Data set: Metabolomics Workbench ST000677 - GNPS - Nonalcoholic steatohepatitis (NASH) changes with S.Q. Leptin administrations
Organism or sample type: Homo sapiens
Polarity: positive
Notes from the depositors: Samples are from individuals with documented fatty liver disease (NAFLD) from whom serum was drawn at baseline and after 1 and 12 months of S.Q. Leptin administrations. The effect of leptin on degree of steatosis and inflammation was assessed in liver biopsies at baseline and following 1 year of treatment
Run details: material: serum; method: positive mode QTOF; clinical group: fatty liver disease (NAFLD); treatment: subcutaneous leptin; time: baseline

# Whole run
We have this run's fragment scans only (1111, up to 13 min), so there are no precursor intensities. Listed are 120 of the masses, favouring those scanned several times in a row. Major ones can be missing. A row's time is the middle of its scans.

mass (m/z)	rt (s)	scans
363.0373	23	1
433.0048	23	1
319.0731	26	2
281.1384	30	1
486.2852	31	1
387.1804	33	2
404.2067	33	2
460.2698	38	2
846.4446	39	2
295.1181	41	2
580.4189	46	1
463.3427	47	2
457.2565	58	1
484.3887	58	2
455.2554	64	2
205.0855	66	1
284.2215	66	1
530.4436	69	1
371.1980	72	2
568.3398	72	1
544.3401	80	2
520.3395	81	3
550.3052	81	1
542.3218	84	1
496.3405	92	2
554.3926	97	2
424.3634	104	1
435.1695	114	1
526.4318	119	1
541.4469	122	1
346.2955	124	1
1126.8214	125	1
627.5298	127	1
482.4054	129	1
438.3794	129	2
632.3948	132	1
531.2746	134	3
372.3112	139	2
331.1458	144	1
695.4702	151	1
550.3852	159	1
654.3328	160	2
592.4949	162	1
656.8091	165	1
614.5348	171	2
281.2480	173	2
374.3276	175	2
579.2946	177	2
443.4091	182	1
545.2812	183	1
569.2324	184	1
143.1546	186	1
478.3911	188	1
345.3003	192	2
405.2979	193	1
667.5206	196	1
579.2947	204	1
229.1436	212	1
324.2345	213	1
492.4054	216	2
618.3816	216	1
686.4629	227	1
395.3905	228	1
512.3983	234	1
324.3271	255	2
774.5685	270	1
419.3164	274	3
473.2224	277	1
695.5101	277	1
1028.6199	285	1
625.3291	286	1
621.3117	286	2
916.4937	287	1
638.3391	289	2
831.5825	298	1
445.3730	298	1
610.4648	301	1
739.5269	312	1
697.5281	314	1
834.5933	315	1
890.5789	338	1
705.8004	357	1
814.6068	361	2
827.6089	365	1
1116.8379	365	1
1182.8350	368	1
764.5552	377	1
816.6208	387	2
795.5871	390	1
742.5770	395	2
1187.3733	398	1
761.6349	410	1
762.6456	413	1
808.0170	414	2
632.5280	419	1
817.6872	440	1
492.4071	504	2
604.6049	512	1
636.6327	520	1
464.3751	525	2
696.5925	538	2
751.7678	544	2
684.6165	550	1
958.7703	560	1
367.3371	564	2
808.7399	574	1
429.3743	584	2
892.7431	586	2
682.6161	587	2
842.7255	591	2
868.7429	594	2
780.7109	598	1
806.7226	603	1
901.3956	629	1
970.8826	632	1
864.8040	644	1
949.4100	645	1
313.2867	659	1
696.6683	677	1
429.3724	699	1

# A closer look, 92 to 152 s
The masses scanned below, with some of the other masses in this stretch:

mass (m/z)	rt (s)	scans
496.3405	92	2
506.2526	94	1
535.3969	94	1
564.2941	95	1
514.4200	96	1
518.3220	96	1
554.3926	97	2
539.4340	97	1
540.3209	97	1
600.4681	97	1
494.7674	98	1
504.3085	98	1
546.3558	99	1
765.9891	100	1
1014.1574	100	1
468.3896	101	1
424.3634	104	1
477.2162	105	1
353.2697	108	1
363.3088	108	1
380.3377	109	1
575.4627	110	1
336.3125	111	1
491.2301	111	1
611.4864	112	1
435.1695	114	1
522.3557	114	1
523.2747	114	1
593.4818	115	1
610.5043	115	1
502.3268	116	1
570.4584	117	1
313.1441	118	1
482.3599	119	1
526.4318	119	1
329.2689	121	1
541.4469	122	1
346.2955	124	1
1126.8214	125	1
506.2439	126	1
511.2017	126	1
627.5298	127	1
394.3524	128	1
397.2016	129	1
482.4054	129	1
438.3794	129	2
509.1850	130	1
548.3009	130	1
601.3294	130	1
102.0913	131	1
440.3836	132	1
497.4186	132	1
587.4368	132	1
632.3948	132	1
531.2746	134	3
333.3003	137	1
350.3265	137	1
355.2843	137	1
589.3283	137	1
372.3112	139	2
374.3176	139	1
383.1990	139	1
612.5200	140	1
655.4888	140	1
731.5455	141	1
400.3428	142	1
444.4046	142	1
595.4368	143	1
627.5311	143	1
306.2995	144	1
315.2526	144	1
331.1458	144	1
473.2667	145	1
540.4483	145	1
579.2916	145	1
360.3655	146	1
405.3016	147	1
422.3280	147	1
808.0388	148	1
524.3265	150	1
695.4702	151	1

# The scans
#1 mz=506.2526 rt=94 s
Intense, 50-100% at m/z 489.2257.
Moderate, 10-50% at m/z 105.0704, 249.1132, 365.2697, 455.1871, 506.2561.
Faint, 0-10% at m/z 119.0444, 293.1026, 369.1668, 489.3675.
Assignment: Tentative composition C30H36NO6+.
Assigned peaks:
- 105.0704 = C8H9+
- 249.1132 = C14H17O4+
- 293.1026 = C15H17O6+
- 369.1668 = C22H25O5+
- 489.2257 = C30H33O6+
- 506.2561 = C30H36NO6+ precursor

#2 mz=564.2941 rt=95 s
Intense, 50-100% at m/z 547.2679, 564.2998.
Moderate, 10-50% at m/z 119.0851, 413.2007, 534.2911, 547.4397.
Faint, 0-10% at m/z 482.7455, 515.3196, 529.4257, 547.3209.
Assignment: Candidate ion formulas, none certain: C28H42N3O9+, score 0.39; C29H46N3O4S2+, score 0.11. Losses from the precursor: NH3 to 547.2679.

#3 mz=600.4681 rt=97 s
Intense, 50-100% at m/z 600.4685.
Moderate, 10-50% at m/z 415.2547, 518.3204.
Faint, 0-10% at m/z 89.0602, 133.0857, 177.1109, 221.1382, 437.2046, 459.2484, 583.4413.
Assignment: Tentatively Polidocanol, CCCCCCCCCCCCOCCOCCOCCOCCOCCOCCOCCOCCOCCO or a related isomer (C30H62O10, [M+NH4]+). Likely class: Organooxygen compounds.
Assigned peaks:
- 89.0602 = C4H9O2+
- 133.0857 = C6H13O3+
- 177.1109 = C8H17O4+
- 221.1382 = C10H21O5+
- 415.2547 = C18H39O10+
- 583.4413 = C30H63O10+
- 600.4685 = C30H66NO10+ precursor

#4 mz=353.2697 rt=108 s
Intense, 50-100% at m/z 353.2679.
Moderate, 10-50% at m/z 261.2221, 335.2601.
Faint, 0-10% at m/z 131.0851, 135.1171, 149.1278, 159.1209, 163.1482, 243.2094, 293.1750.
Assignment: Likely the lipid MG 18:3 (C21H36O4, [M+H]+).
Assigned peaks:
- 131.0851 = C10H11+
- 135.1171 = C10H15+
- 163.1482 = C12H19+
- 243.2094 = C18H27+
- 261.2221 = C18H29O+
- 335.2601 = C21H35O3+
- 353.2679 = C21H37O4+ precursor

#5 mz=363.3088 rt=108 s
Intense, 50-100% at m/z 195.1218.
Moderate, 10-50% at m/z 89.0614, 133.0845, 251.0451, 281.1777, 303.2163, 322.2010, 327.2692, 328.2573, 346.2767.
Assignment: Composition C20H43O5+; not identified further. A better scan would help confirm this.

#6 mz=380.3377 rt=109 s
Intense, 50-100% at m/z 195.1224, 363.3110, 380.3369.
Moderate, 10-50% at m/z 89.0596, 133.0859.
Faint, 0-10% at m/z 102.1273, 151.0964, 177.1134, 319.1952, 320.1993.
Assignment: [M+NH4]+ of C20H42O5; probably 3,6,9,12-Tetraoxatetracosan-1-ol, CCCCCCCCCCCCOCCOCCOCCOCCO or a near isomer. Likely class: Organooxygen compounds.
Assigned peaks:
- 195.1224 = C8H19O5+
- 363.3110 = C20H43O5+
- 380.3369 = C20H46NO5+ precursor

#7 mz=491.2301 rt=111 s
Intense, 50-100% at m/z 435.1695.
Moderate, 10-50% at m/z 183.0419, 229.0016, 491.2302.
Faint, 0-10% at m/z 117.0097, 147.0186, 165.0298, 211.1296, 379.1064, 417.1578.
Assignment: Tentative composition C23H41O7P2+. Likely class: Benzene and substituted derivatives.
Assigned peaks:
- 165.0298 = C5H10O4P+
- 229.0016 = C5H11O6P2+
- 379.1064 = C15H25O7P2+
- 435.1695 = C19H33O7P2+
- 491.2302 = C23H41O7P2+ precursor

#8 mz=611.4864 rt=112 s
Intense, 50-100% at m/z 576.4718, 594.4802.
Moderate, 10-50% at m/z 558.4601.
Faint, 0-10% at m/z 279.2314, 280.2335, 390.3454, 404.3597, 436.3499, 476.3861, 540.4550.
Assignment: Tentative composition C36H67O7+. Another ion of the same compound would help confirm this.
Assigned peaks:
- 279.2314 = C18H31O2+

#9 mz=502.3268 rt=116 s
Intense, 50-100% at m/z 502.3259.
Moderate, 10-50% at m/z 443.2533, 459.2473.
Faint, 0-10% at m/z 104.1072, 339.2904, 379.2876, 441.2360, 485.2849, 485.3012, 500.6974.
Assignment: Likely the lipid LPC O-16:1 (C24H50NO6P, [M+Na]+).
Assigned peaks:
- 104.1072 = C5H14NO+
- 339.2904 = C21H39O3+
- 443.2533 = C21H41NaO6P+
- 502.3259 = C24H50NNaO6P+ precursor

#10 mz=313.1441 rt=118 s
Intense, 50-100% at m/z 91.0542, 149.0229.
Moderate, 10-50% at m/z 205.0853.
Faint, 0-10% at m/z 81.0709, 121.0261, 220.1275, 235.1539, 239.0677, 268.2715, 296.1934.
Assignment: By mass alone: 91.0542 C7H7+, 81.0709 C6H9+.

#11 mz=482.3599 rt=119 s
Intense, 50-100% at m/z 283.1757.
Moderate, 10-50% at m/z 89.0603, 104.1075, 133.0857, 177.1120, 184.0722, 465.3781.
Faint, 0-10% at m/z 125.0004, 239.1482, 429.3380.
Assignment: Tentative composition C24H53NO6P+.

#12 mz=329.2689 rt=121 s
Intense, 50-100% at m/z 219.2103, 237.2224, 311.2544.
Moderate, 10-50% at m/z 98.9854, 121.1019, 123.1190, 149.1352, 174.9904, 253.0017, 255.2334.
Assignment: Composition C19H37O4+; not identified further. Another ion of the same compound would help confirm this.

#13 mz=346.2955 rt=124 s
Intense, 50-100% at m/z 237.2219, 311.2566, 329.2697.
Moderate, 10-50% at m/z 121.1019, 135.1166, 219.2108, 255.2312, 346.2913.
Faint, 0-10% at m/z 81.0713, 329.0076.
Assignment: Likely formula C19H36O4 ([M+NH4]+, ion C19H40NO4+). Likely class: Glycerolipids.
Assigned peaks:
- 81.0713 = C6H9+
- 121.1019 = C9H13+
- 135.1166 = C10H15+
- 219.2108 = C16H27+
- 237.2219 = C16H29O+
- 255.2312 = C16H31O2+
- 311.2566 = C19H35O3+
- 329.2697 = C19H37O4+
- 346.2913 = C19H40NO4+ precursor

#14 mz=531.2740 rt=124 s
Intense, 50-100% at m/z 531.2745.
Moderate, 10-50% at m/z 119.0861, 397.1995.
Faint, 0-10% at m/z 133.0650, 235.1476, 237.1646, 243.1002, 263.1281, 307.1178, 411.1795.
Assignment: Tentative composition C33H39O6+. Another ion of the same compound would help confirm this.
Assigned peaks:
- 119.0861 = C9H11+
- 133.0650 = C9H9O+
- 235.1476 = C18H19+
- 243.1002 = C15H15O3+
- 263.1281 = C15H19O4+
- 307.1178 = C16H19O6+
- 397.1995 = C24H29O5+
- 411.1795 = C24H27O6+
- 531.2745 = C33H39O6+ precursor

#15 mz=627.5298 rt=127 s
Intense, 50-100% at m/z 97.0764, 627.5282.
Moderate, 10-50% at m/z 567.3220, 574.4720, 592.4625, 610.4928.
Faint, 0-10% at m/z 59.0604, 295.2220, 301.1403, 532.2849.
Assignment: By mass alone: 97.0764 C5H9N2+, 59.0604 C2H7N2+.

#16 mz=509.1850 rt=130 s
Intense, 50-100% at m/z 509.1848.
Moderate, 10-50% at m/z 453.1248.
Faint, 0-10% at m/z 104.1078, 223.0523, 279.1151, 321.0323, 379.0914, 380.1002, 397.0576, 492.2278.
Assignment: By mass alone: 104.1078 C5H14NO+.

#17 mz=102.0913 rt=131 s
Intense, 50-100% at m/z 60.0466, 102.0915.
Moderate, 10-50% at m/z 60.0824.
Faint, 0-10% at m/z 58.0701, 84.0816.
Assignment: Tentative composition C5H12NO+.

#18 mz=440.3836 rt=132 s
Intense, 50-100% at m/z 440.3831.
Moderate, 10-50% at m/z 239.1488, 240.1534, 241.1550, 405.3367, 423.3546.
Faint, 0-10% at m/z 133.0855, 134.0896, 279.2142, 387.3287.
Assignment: Losses from the precursor: NH3 to 423.3546.

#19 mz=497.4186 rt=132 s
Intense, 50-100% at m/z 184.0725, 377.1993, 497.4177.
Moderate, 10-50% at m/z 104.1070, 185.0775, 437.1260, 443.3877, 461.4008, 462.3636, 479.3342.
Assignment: Losses from the precursor: 3 H2O to 443.3877. By mass alone: 104.1070 C5H14NO+.

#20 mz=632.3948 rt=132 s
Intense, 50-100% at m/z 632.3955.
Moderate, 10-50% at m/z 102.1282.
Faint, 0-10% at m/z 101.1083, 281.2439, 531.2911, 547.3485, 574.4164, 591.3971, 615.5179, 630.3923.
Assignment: By mass alone: 102.1282 C6H16N+, 101.1083 C5H13N2+.

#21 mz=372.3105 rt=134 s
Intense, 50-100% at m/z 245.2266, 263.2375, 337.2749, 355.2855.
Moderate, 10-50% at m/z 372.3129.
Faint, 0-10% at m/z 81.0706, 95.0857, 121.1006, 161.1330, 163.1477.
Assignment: Lipid MG 18:2 (C21H38O4, [M+NH4]+); chains and positions are not fixed.
Assigned peaks:
- 81.0706 = C6H9+
- 95.0857 = C7H11+
- 121.1006 = C9H13+
- 161.1330 = C12H17+
- 163.1477 = C12H19+
- 245.2266 = C18H29+
- 263.2375 = C18H31O+
- 337.2749 = C21H37O3+
- 355.2855 = C21H39O4+
- 372.3129 = C21H42NO4+ precursor

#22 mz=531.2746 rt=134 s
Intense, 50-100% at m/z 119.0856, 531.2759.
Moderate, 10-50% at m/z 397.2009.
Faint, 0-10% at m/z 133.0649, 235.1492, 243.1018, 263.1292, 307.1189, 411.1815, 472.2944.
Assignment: Tentative composition C33H39O6+. Another ion of the same compound would help confirm this.
Assigned peaks:
- 119.0856 = C9H11+
- 133.0649 = C9H9O+
- 235.1492 = C18H19+
- 243.1018 = C15H15O3+
- 263.1292 = C15H19O4+
- 307.1189 = C16H19O6+
- 397.2009 = C24H29O5+
- 411.1815 = C24H27O6+
- 531.2759 = C33H39O6+ precursor

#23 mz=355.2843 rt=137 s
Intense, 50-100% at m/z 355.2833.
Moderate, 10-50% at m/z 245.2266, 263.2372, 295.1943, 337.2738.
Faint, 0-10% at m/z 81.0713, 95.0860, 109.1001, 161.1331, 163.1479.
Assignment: Comes out with scan 21, and the two masses fit one molecule, C21H38O4, as [M+NH4]+ there and [M+H]+ here. So this ion is probably C21H39O4+.
Assigned peaks:
- 95.0860 = C7H11+
- 109.1001 = C8H13+
- 161.1331 = C12H17+
- 163.1479 = C12H19+
- 245.2266 = C18H29+
- 263.2372 = C18H31O+
- 337.2738 = C21H37O3+
- 355.2833 = C21H39O4+ precursor

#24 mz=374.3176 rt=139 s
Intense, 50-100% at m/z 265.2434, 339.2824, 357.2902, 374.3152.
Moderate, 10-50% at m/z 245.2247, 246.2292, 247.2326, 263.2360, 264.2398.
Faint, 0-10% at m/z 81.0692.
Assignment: Losses from the precursor: NH3 to 357.2902.

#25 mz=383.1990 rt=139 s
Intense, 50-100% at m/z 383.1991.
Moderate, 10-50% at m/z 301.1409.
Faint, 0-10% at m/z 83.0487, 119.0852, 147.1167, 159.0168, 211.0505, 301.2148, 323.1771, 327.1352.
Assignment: Losses from the precursor: C4H8 to 327.1352, C2H4O2 to 323.1771. By mass alone: 147.1167 C11H15+, 119.0852 C9H11+.

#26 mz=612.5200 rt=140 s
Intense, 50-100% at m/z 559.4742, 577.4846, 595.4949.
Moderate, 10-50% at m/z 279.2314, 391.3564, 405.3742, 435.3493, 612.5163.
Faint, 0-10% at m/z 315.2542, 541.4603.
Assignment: Likely formula C36H66O6 ([M+NH4]+, ion C36H70NO6+).
Assigned peaks:
- 279.2314 = C18H31O2+
- 315.2542 = C18H35O4+
- 391.3564 = C26H47O2+
- 405.3742 = C27H49O2+
- 541.4603 = C36H61O3+
- 559.4742 = C36H63O4+
- 577.4846 = C36H65O5+
- 595.4949 = C36H67O6+
- 612.5163 = C36H70NO6+ precursor

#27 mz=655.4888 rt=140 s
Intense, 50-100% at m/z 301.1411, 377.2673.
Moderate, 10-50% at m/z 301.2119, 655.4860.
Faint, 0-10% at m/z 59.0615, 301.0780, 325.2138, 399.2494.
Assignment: Candidate ion formulas, none certain: C34H68N2NaO8+, score 0.11.

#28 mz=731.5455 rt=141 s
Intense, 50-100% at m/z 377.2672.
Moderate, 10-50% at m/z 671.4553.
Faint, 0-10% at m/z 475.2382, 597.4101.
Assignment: Comes out with scan 21, and together they fit one molecule, C21H38O4, as [M+NH4]+ there and [2M+Na]+ here. The ion is then C42H76NaO8+.

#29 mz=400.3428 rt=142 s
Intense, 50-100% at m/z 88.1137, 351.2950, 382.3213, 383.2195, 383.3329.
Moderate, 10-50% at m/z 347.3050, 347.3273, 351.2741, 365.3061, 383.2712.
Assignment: Losses from the precursor: H2O + NH3 to 365.3061.

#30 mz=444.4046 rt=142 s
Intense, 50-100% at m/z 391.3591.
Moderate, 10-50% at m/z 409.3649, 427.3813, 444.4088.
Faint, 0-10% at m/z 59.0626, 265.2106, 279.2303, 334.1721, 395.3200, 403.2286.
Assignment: Candidate ion formulas, none certain: C26H54NO4+, score 0.85. Top candidate: [M+NH4]+ of C26H50O4. Assuming C26H54NO4+: assigned ions: 427.3813 C26H51O4+, 409.3649 C26H49O3+, 391.3591 C26H47O2+. Losses from the precursor: H2O + NH3 to 409.3649.

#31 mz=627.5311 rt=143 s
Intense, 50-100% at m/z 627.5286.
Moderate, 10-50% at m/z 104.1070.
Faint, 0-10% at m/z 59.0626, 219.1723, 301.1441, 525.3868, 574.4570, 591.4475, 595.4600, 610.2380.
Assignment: By mass alone: 104.1070 C5H14NO+.

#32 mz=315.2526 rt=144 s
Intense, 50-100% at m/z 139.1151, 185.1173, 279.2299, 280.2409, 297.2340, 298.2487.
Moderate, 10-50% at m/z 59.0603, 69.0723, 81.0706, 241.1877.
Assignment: Tentative composition C18H35O4+. A better scan would help confirm this.

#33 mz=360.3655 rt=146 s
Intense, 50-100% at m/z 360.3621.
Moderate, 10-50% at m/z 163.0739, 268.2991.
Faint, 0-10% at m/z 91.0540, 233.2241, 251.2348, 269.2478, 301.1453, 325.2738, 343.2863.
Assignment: Tentatively Cetalkonium, CCCCCCCCCCCCCCCC[N+](C)(C)Cc1ccccc1 or a related isomer (C25H46N, [M]+).

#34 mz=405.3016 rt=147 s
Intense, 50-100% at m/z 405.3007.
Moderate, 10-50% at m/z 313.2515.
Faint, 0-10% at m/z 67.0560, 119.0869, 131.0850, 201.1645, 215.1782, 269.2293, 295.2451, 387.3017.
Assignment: Tentatively the lipid MG 22:5 (C25H40O4, [M+H]+).
Assigned peaks:
- 119.0869 = C9H11+
- 131.0850 = C10H11+
- 201.1645 = C15H21+
- 215.1782 = C16H23+
- 313.2515 = C22H33O+
- 405.3007 = C25H41O4+ precursor

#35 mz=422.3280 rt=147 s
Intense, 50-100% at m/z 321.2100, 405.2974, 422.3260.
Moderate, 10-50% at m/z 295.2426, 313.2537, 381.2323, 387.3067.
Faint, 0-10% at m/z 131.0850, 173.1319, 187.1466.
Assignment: Appears at about the same time as scan 34, and together they fit one molecule, C25H40O4, as [M+H]+ there and [M+NH4]+ here. That would make the ion C25H44NO4+.

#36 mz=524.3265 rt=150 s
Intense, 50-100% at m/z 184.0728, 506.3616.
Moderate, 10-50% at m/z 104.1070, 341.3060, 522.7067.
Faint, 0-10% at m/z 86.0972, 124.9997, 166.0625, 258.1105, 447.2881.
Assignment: By mass alone: 104.1070 C5H14NO+, 86.0972 C5H12N+.

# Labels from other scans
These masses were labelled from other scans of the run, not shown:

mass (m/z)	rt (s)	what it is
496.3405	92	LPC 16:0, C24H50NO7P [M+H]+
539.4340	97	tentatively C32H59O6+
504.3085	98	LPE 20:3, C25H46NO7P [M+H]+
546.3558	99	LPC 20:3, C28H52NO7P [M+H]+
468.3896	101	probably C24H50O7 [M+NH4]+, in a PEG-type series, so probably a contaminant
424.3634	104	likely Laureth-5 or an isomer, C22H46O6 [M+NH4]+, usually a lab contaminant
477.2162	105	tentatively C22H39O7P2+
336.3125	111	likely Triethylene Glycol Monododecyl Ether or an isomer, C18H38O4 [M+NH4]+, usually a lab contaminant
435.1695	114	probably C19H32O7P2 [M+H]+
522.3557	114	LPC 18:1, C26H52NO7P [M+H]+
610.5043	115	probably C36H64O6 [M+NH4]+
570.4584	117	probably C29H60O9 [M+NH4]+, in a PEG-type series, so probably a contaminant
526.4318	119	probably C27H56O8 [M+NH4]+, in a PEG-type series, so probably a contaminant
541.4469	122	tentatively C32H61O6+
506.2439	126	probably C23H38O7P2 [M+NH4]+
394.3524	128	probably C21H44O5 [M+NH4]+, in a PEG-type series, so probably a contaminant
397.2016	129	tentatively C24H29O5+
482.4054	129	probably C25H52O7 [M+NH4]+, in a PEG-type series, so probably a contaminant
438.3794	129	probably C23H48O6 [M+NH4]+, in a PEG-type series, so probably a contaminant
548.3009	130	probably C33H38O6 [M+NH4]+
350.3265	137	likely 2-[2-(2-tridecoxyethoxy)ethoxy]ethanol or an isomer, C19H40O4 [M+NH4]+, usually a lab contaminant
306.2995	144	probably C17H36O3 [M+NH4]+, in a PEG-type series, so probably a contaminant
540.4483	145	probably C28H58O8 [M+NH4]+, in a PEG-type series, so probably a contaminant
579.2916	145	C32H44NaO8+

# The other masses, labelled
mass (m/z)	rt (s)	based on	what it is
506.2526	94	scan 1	tentatively C30H36NO6+
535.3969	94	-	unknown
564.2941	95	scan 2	unknown
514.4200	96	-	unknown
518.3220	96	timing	probably [M+Na]+ of the molecule that gives 496.3405 (LPC 16:0)
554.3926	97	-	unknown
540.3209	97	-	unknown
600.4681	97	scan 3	tentatively Polidocanol or an isomer, C30H62O10 [M+NH4]+, usually a lab contaminant
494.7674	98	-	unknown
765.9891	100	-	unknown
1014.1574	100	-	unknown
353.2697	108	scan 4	likely MG 18:3, C21H36O4 [M+H]+
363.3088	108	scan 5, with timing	probably [M+H]+ of the molecule that gives 380.3377 (likely 3,6,9,12-Tetraoxatetracosan-1-ol or an isomer), usually a lab contaminant
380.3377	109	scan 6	likely 3,6,9,12-Tetraoxatetracosan-1-ol or an isomer, C20H42O5 [M+NH4]+, usually a lab contaminant
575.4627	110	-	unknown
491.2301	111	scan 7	tentatively C23H41O7P2+
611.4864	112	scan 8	tentatively C36H67O7+
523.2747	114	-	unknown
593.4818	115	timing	probably [M+H]+ of the molecule that gives 610.5043 (C36H64O6)
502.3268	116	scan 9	likely LPC O-16:1, C24H50NO6P [M+Na]+
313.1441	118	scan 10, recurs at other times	unknown (perhaps background, or a peak's tail)
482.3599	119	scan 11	tentatively C24H53NO6P+
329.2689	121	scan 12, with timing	probably [M+H]+ of the molecule that gives 346.2955 (C19H36O4)
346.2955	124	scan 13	probably C19H36O4 [M+NH4]+
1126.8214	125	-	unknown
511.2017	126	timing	probably [M+Na]+ of the molecule that gives 506.2439 (C23H38O7P2)
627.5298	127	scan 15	unknown
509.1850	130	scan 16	unknown
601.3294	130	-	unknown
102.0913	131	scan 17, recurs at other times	tentatively C5H12NO+ (perhaps background, or a peak's tail)
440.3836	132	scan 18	unknown
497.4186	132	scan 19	unknown
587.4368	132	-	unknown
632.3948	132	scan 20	unknown
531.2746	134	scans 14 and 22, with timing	probably [M+H]+ of the molecule that gives 548.3009 (C33H38O6)
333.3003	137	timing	probably [M+H]+ of the molecule that gives 350.3265 (likely 2-[2-(2-tridecoxyethoxy)ethoxy]ethanol or an isomer), usually a lab contaminant
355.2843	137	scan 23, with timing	probably [M+H]+ of the molecule that gives 372.3112 (MG 18:2)
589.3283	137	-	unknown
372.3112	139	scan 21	MG 18:2, C21H38O4 [M+NH4]+
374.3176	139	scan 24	unknown
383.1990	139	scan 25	unknown
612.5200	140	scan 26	probably C36H66O6 [M+NH4]+
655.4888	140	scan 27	unknown
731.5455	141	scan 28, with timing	probably [2M+Na]+ of the molecule that gives 372.3112 (MG 18:2)
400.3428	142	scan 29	unknown
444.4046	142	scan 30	unknown
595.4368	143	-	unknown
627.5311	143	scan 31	unknown
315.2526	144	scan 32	tentatively C18H35O4+
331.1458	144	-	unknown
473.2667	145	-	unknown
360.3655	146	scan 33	tentatively Cetalkonium or an isomer, C25H46N [M]+, usually a lab contaminant
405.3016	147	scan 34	tentatively MG 22:5, C25H40O4 [M+H]+
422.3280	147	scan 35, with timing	probably [M+NH4]+ of the molecule that gives 405.3016 (tentatively MG 22:5)
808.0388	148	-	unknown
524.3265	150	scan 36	unknown
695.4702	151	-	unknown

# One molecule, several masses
- At 92 s, 2 masses probably come from one molecule, LPC 16:0 (C24H50NO7P): 496.3405 [M+H]+ and 518.3220 [M+Na]+.
- At 109 s, 2 masses probably come from one molecule, likely 3,6,9,12-Tetraoxatetracosan-1-ol or an isomer (C20H42O5), usually a lab contaminant: 380.3377 [M+NH4]+ and 363.3088 [M+H]+.
- At 115 s, 2 masses probably come from one molecule, C36H64O6: 610.5043 [M+NH4]+ and 593.4818 [M+H]+.
- At 124 s, 2 masses probably come from one molecule, C19H36O4: 346.2955 [M+NH4]+ and 329.2689 [M+H]+.
- At 126 s, 2 masses probably come from one molecule, C23H38O7P2: 506.2439 [M+NH4]+ and 511.2017 [M+Na]+.
- At 130 s, 2 masses probably come from one molecule, C33H38O6: 548.3009 [M+NH4]+ and 531.2746 [M+H]+.
- At 137 s, 2 masses probably come from one molecule, likely 2-[2-(2-tridecoxyethoxy)ethoxy]ethanol or an isomer (C19H40O4), usually a lab contaminant: 350.3265 [M+NH4]+ and 333.3003 [M+H]+.
- At 139 s, 3 masses probably come from one molecule, MG 18:2 (C21H38O4): 372.3112 [M+NH4]+, 355.2843 [M+H]+ and 731.5455 [2M+Na]+.
- At 147 s, 2 masses probably come from one molecule, tentatively MG 22:5 (C25H40O4): 405.3016 [M+H]+ and 422.3280 [M+NH4]+.